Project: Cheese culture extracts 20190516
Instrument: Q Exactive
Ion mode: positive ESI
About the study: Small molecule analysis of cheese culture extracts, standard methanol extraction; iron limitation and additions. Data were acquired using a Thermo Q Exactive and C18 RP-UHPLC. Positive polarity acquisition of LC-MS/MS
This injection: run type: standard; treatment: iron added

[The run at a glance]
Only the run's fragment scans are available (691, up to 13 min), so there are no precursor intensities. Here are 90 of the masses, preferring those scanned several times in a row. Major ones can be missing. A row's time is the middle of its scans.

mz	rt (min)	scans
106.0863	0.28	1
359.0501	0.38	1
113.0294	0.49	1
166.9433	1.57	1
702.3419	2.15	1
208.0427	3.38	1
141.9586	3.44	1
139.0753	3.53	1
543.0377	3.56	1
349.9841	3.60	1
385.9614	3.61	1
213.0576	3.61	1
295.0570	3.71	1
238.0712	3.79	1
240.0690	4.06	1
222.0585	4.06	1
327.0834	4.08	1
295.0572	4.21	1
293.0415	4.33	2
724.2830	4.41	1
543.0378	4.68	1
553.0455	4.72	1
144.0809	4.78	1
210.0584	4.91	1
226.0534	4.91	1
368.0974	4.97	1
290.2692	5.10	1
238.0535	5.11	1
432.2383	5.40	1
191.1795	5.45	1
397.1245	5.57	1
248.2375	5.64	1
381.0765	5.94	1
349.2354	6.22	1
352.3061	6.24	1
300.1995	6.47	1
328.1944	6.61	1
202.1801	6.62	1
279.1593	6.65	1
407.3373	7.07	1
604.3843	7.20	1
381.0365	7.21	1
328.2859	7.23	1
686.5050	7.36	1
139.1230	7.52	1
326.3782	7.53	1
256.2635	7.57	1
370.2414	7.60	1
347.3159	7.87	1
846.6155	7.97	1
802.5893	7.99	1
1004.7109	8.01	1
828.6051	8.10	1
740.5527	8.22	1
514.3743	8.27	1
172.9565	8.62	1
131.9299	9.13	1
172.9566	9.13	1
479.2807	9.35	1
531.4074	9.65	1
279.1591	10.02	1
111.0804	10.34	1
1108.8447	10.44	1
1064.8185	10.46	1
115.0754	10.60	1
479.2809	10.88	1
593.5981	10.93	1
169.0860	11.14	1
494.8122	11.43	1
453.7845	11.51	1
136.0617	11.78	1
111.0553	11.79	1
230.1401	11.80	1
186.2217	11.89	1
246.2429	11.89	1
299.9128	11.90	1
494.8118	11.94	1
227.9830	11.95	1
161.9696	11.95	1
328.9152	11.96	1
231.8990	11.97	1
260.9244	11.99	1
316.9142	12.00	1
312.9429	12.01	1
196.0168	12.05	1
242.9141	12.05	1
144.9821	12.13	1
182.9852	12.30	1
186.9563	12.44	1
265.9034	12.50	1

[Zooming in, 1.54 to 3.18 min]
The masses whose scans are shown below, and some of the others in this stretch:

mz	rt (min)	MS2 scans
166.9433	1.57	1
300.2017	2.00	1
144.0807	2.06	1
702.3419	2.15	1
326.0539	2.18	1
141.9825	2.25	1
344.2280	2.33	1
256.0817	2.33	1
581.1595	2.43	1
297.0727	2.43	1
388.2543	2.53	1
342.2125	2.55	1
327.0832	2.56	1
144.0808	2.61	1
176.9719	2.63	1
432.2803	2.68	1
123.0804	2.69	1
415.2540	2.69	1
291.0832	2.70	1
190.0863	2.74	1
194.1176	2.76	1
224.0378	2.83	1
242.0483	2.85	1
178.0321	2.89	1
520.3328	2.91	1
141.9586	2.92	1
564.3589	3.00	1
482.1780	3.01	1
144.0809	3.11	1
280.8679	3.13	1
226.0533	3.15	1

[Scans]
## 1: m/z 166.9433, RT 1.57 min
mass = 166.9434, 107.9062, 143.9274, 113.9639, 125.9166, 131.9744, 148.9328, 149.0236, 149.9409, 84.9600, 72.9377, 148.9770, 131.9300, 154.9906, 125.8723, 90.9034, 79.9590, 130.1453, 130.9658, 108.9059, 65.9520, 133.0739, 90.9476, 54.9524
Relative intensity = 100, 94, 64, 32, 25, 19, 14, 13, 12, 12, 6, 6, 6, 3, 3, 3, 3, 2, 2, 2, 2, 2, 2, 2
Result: Likely inorganic or metal-containing ion. Confidence 0.80.

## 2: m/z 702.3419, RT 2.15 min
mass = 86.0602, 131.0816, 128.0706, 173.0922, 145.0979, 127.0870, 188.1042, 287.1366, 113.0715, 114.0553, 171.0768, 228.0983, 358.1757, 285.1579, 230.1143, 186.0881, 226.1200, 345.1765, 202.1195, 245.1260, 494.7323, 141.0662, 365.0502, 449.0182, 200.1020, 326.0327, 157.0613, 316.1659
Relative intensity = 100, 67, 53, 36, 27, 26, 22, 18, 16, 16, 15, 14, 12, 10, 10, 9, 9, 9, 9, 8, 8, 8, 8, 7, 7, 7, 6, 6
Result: Ion C28H48N9O12+, likely [M+H]+ of C28H47N9O12; structure open. Confidence 0.94. Class: Carboxylic acids and derivatives.
Peaks:
86.0602: C4H8NO+
113.0715: C5H9N2O+
114.0553: C5H8NO2+
127.0870: C6H11N2O+
128.0706: C6H10NO2+
131.0816: C5H11N2O2+
141.0662: C6H9N2O2+
145.0979: C6H13N2O2+
157.0613: C6H9N2O3+
171.0768: C7H11N2O3+
173.0922: C7H13N2O3+
186.0881: C7H12N3O3+
202.1195: C8H16N3O3+
228.0983: C9H14N3O4+
245.1260: C10H13N8+
285.1579: C13H17N8+
287.1366: C12H15N8O+
316.1659: C17H22N3O3+
358.1757: C19H24N3O4+
365.0502: C16H13O10+
Ranked candidates for C28H47N9O12 [M+H]+:
CC(=O)N(O)CCCC1NC(=O)CNC(=O)CNC(=O)C(C)NC(=O)C(CCCN(O)C(C)=O)NC(=O)C(CCCN(O)C(C)=O)NC1=O (in silico): 0.15
CC(=O)N(O)CCCC1N=C(O)CN=C(O)C(C)N=C(O)CN=C(O)C(CCCN(O)C(C)=O)N=C(O)C(CCCN(O)C(C)=O)N=C1O: 0.05
other: 0.80

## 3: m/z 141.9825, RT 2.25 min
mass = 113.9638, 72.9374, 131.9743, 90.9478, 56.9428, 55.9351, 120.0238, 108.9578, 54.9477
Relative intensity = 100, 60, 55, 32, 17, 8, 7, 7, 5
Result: Likely inorganic or metal-containing ion. Confidence 0.80.

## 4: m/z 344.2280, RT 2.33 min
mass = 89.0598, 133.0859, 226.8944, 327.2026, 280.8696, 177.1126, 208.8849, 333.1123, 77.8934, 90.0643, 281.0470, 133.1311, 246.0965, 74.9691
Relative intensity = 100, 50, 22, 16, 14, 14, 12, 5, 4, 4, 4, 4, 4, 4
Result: Tentatively heptaethylene glycol, OCCOCCOCCOCCOCCOCCOCCO (C14H30O8, [M+NH4]+). Another ion of the same compound would help confirm this. Confidence 0.57.
Peaks:
89.0598: C4H9O2+
133.0859: C6H13O3+
177.1126: C8H17O4+
327.2026: C14H31O8+ (NH3 lost)

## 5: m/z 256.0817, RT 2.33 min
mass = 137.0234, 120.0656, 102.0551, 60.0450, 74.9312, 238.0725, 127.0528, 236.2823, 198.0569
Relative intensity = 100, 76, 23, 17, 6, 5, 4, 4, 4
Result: methyl 2-[(2,3-dihydroxybenzoyl)amino]-3-hydroxypropanoate, C11H13NO6, [M+H]+, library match (level 2). SMILES Oc1cccc(C(O)=NC(CO)C(=O)OC)c1O.
Peaks:
60.0450: C2H6NO+ (C9H8O5 lost)
102.0551: C4H8NO2+ (C7H6O4 lost)
120.0656: C4H10NO3+ (C7H4O3 lost)
137.0234: C7H5O3+ (C4H9NO3 lost)

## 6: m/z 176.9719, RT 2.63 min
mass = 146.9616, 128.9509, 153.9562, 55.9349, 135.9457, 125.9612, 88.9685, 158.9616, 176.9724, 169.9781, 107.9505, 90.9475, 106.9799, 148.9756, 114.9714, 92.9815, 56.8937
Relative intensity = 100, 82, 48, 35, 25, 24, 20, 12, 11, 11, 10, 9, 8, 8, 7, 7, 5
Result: Likely inorganic or metal-containing ion. Confidence 0.80.

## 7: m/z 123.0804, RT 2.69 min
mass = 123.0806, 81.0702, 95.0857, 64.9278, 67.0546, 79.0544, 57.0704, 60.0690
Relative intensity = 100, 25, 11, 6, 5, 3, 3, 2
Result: The ion is C8H11O+. Confidence 1.00.
Peaks:
57.0704: C4H9+ (C4H2O lost)
67.0546: C5H7+ (C3H4O lost)
79.0544: C6H7+ (C2H4O lost)
81.0702: C6H9+ (C2H2O lost)
95.0857: C7H11+ (CO lost)
123.0806: precursor

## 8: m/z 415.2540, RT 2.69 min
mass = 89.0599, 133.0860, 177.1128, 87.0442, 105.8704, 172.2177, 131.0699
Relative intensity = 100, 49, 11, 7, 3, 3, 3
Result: C18H38O10, seen as [M+H]+; assigned to Nonaethylene glycol, OCCOCCOCCOCCOCCOCCOCCOCCOCCO. Confidence 0.92.
Peaks:
87.0442: C4H7O2+
89.0599: C4H9O2+ (piece *CCOCCO)
133.0860: C6H13O3+ (piece *CCOCCOCCO)
177.1128: C8H17O4+ (piece *CCOCCOCCOCCO)
Ranked candidates for C18H38O10 [M+H]+:
Nonaethylene glycol, OCCOCCOCCOCCOCCOCCOCCOCCOCCO: 0.92
other: 0.08

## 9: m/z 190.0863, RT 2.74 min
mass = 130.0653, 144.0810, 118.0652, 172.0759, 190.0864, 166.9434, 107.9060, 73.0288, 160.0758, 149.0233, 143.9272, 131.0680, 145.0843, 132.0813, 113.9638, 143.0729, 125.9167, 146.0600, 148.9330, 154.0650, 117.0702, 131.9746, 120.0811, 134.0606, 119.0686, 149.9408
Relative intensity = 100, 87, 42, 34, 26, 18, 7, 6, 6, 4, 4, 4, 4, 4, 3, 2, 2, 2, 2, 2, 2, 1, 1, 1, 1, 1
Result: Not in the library, but it fragments like Indolelactic acid (O=C(O)C(O)Cc1c[nH]c2ccccc12) offset by -15.9949 = -O. Likely C11H11NO2, observed as [M+H]+. The scaffold is a hypothesis.
Peaks:
117.0702: C9H9+ (C2H3NO2 lost)
118.0652: C8H8N+ (C3H4O2 lost)
130.0653: C9H8N+ (C2H4O2 lost)
132.0813: C9H10N+ (C2H2O2 lost)
144.0810: C10H10N+ (CH2O2 lost)
146.0600: C9H8NO+ (C2H4O lost)
154.0650: C11H8N+ (2 H2O lost)
160.0758: C10H10NO+ (CH2O lost)
172.0759: C11H10NO+ (H2O lost)
190.0864: precursor

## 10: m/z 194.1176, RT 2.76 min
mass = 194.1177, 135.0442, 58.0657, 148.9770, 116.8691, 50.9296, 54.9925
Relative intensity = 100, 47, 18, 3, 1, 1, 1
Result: Ion C11H16NO2+, likely [M+H]+ of C11H15NO2; structure open. Confidence 0.95.
Peaks:
58.0657: C3H8N+ (C8H8O2 lost)
135.0442: C8H7O2+ (C3H9N lost)
194.1177: precursor
Ranked candidates for C11H15NO2 [M+H]+:
1,3-Benzodioxolylbutanamine, CCC(N)Cc1ccc2c(c1)OCO2: 0.20
3-[[ethyl(methyl)amino]methyl]benzoic acid, CCN(C)Cc1cccc(C(=O)O)c1: 0.05
other: 0.75

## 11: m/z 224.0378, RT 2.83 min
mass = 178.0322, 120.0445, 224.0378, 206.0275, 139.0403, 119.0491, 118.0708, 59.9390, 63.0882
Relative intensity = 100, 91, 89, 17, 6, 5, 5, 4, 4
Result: The ion is C10H10NO3S+. Confidence 1.00.
Peaks:
119.0491: C8H7O+ (C2H3NO2S lost)
120.0445: C7H6NO+ (C3H4O2S lost)
178.0322: C9H8NOS+ (CH2O2 lost)
206.0275: C10H8NO2S+ (H2O lost)
224.0378: precursor

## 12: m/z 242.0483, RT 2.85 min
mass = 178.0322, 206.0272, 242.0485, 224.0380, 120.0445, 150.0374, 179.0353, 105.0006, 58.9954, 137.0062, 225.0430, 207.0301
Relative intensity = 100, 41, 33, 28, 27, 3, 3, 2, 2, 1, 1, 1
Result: Ion C10H12NO4S+, likely [M+H]+ of C10H11NO4S; structure open. Confidence 0.98.
Peaks:
120.0445: C7H6NO+ (C3H6O3S lost)
178.0322: C9H8NOS+ (CH2O2 + H2O lost)
206.0272: C10H8NO2S+ (2 H2O lost)
224.0380: C10H10NO3S+ (H2O lost)
242.0485: precursor
Ranked candidates for C10H11NO4S [M+H]+:
O=C(O)c1ccccc1NC(CS)C(=O)O (in silico): 0.08
Oc1ccccc1C1=NC(O)(C(O)O)CS1 (in silico): 0.04
other: 0.88

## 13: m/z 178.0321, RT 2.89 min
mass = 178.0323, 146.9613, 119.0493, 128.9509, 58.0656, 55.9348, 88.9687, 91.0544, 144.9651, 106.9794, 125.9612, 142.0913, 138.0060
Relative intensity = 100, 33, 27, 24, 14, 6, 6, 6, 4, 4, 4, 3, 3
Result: The ion is C9H8NOS+. May be an in-source fragment.

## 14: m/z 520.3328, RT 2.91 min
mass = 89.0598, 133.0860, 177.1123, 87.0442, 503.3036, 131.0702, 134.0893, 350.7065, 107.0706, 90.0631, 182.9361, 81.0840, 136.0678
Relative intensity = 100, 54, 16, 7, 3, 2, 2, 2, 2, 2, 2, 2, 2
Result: [M+NH4]+ of undecaethylene glycol (C22H46O12); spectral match. OCCOCCOCCOCCOCCOCCOCCOCCOCCOCCOCCO.
Peaks:
87.0442: C4H7O2+
89.0598: C4H9O2+ (piece *CCOCCO)
131.0702: C6H11O3+
133.0860: C6H13O3+ (piece *CCOCCOCCO)
177.1123: C8H17O4+ (piece *CCOCCOCCOCCO)

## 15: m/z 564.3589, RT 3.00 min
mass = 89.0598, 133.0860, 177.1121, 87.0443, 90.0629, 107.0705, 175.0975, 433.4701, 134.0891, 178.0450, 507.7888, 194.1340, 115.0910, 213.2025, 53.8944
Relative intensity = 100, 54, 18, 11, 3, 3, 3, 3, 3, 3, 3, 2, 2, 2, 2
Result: [M+NH4]+ of C24H50O13. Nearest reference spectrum dodecaethylene glycol, C(COCCOCCOCCOCCOCCO)OCCOCCOCCOCCOCCOCCO; the fit is partial, so an isomer is as likely.
Peaks:
87.0443: C4H7O2+
89.0598: C4H9O2+
133.0860: C6H13O3+
175.0975: C8H15O4+
177.1121: C8H17O4+

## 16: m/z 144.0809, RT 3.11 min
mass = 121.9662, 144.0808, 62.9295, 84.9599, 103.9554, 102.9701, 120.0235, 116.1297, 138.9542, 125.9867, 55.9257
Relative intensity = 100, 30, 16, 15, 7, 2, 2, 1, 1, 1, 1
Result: Likely inorganic or metal-containing ion. Confidence 0.80.

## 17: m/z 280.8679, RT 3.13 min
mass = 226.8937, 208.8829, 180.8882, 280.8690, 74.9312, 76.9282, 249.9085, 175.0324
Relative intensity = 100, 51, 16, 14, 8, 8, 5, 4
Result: Likely inorganic or metal-containing ion. Confidence 0.80.

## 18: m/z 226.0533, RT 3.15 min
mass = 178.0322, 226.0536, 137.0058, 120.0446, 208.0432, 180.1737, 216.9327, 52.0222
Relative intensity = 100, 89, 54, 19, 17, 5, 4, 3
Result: Ion C10H12NO3S+, likely [M+H]+ of C10H11NO3S; structure open. Confidence 0.75.
Peaks:
120.0446: C7H6NO+ (C3H6O2S lost)
137.0058: C7H5OS+ (C3H7NO2 lost)
178.0322: C9H8NOS+ (CH4O2 lost)
208.0432: C10H10NO2S+ (H2O lost)
226.0536: precursor
Ranked candidates for C10H11NO3S [M+H]+:
OCC1N=C(c2ccccc2O)SC1O (in silico): 0.05
Oc1ccccc1C1=NC(C(O)O)CS1 (in silico): 0.05
other: 0.90

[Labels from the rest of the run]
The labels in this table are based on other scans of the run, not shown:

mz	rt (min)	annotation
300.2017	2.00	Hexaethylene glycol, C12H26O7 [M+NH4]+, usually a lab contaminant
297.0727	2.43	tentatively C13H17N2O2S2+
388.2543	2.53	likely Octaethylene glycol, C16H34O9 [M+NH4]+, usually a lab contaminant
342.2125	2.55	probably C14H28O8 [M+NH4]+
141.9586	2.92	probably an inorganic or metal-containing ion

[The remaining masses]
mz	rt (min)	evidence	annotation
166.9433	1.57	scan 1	probably an inorganic or metal-containing ion
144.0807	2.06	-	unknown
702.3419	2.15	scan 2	probably C28H47N9O12 [M+H]+
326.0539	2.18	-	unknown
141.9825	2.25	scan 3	probably an inorganic or metal-containing ion
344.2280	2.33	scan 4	tentatively heptaethylene glycol, C14H30O8 [M+NH4]+, usually a lab contaminant
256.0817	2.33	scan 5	putatively methyl 2-[(2,3-dihydroxybenzoyl)amino]-3-hydroxypropanoate, C11H13NO6 [M+H]+
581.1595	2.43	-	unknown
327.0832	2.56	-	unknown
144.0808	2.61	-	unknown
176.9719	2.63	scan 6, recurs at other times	probably an inorganic or metal-containing ion (perhaps background, or a peak's tail)
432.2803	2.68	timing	probably [M+NH4]+ of the molecule that gives 415.2540 (Nonaethylene glycol), usually a lab contaminant
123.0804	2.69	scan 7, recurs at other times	C8H11O+ (perhaps background, or a peak's tail)
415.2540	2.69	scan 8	Nonaethylene glycol, C18H38O10 [M+H]+, usually a lab contaminant
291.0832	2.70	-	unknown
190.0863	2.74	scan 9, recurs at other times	probably C11H11NO2 [M+H]+ (perhaps background, or a peak's tail)
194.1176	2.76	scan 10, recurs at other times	probably C11H15NO2 [M+H]+ (perhaps background, or a peak's tail)
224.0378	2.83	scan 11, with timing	probably [M+H-H2O]+ of the molecule that gives 242.0483 (C10H11NO4S)
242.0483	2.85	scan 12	probably C10H11NO4S [M+H]+
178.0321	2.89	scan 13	probably C9H8NOS+
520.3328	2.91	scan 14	putatively undecaethylene glycol, C22H46O12 [M+NH4]+, usually a lab contaminant
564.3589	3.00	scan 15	tentatively dodecaethylene glycol or an isomer, C24H50O13 [M+NH4]+, usually a lab contaminant
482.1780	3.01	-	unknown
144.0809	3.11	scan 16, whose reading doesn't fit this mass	unknown
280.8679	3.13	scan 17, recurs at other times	probably an inorganic or metal-containing ion (perhaps background, or a peak's tail)
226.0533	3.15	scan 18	probably C10H11NO3S [M+H]+

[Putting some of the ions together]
- At 2.69 min, 2 masses probably come from one molecule, Nonaethylene glycol (C18H38O10), usually a lab contaminant: 415.2540 [M+H]+ and 432.2803 [M+NH4]+.
- At 2.85 min, 2 masses probably come from one molecule, C10H11NO4S: 242.0483 [M+H]+ and 224.0378 [M+H-H2O]+.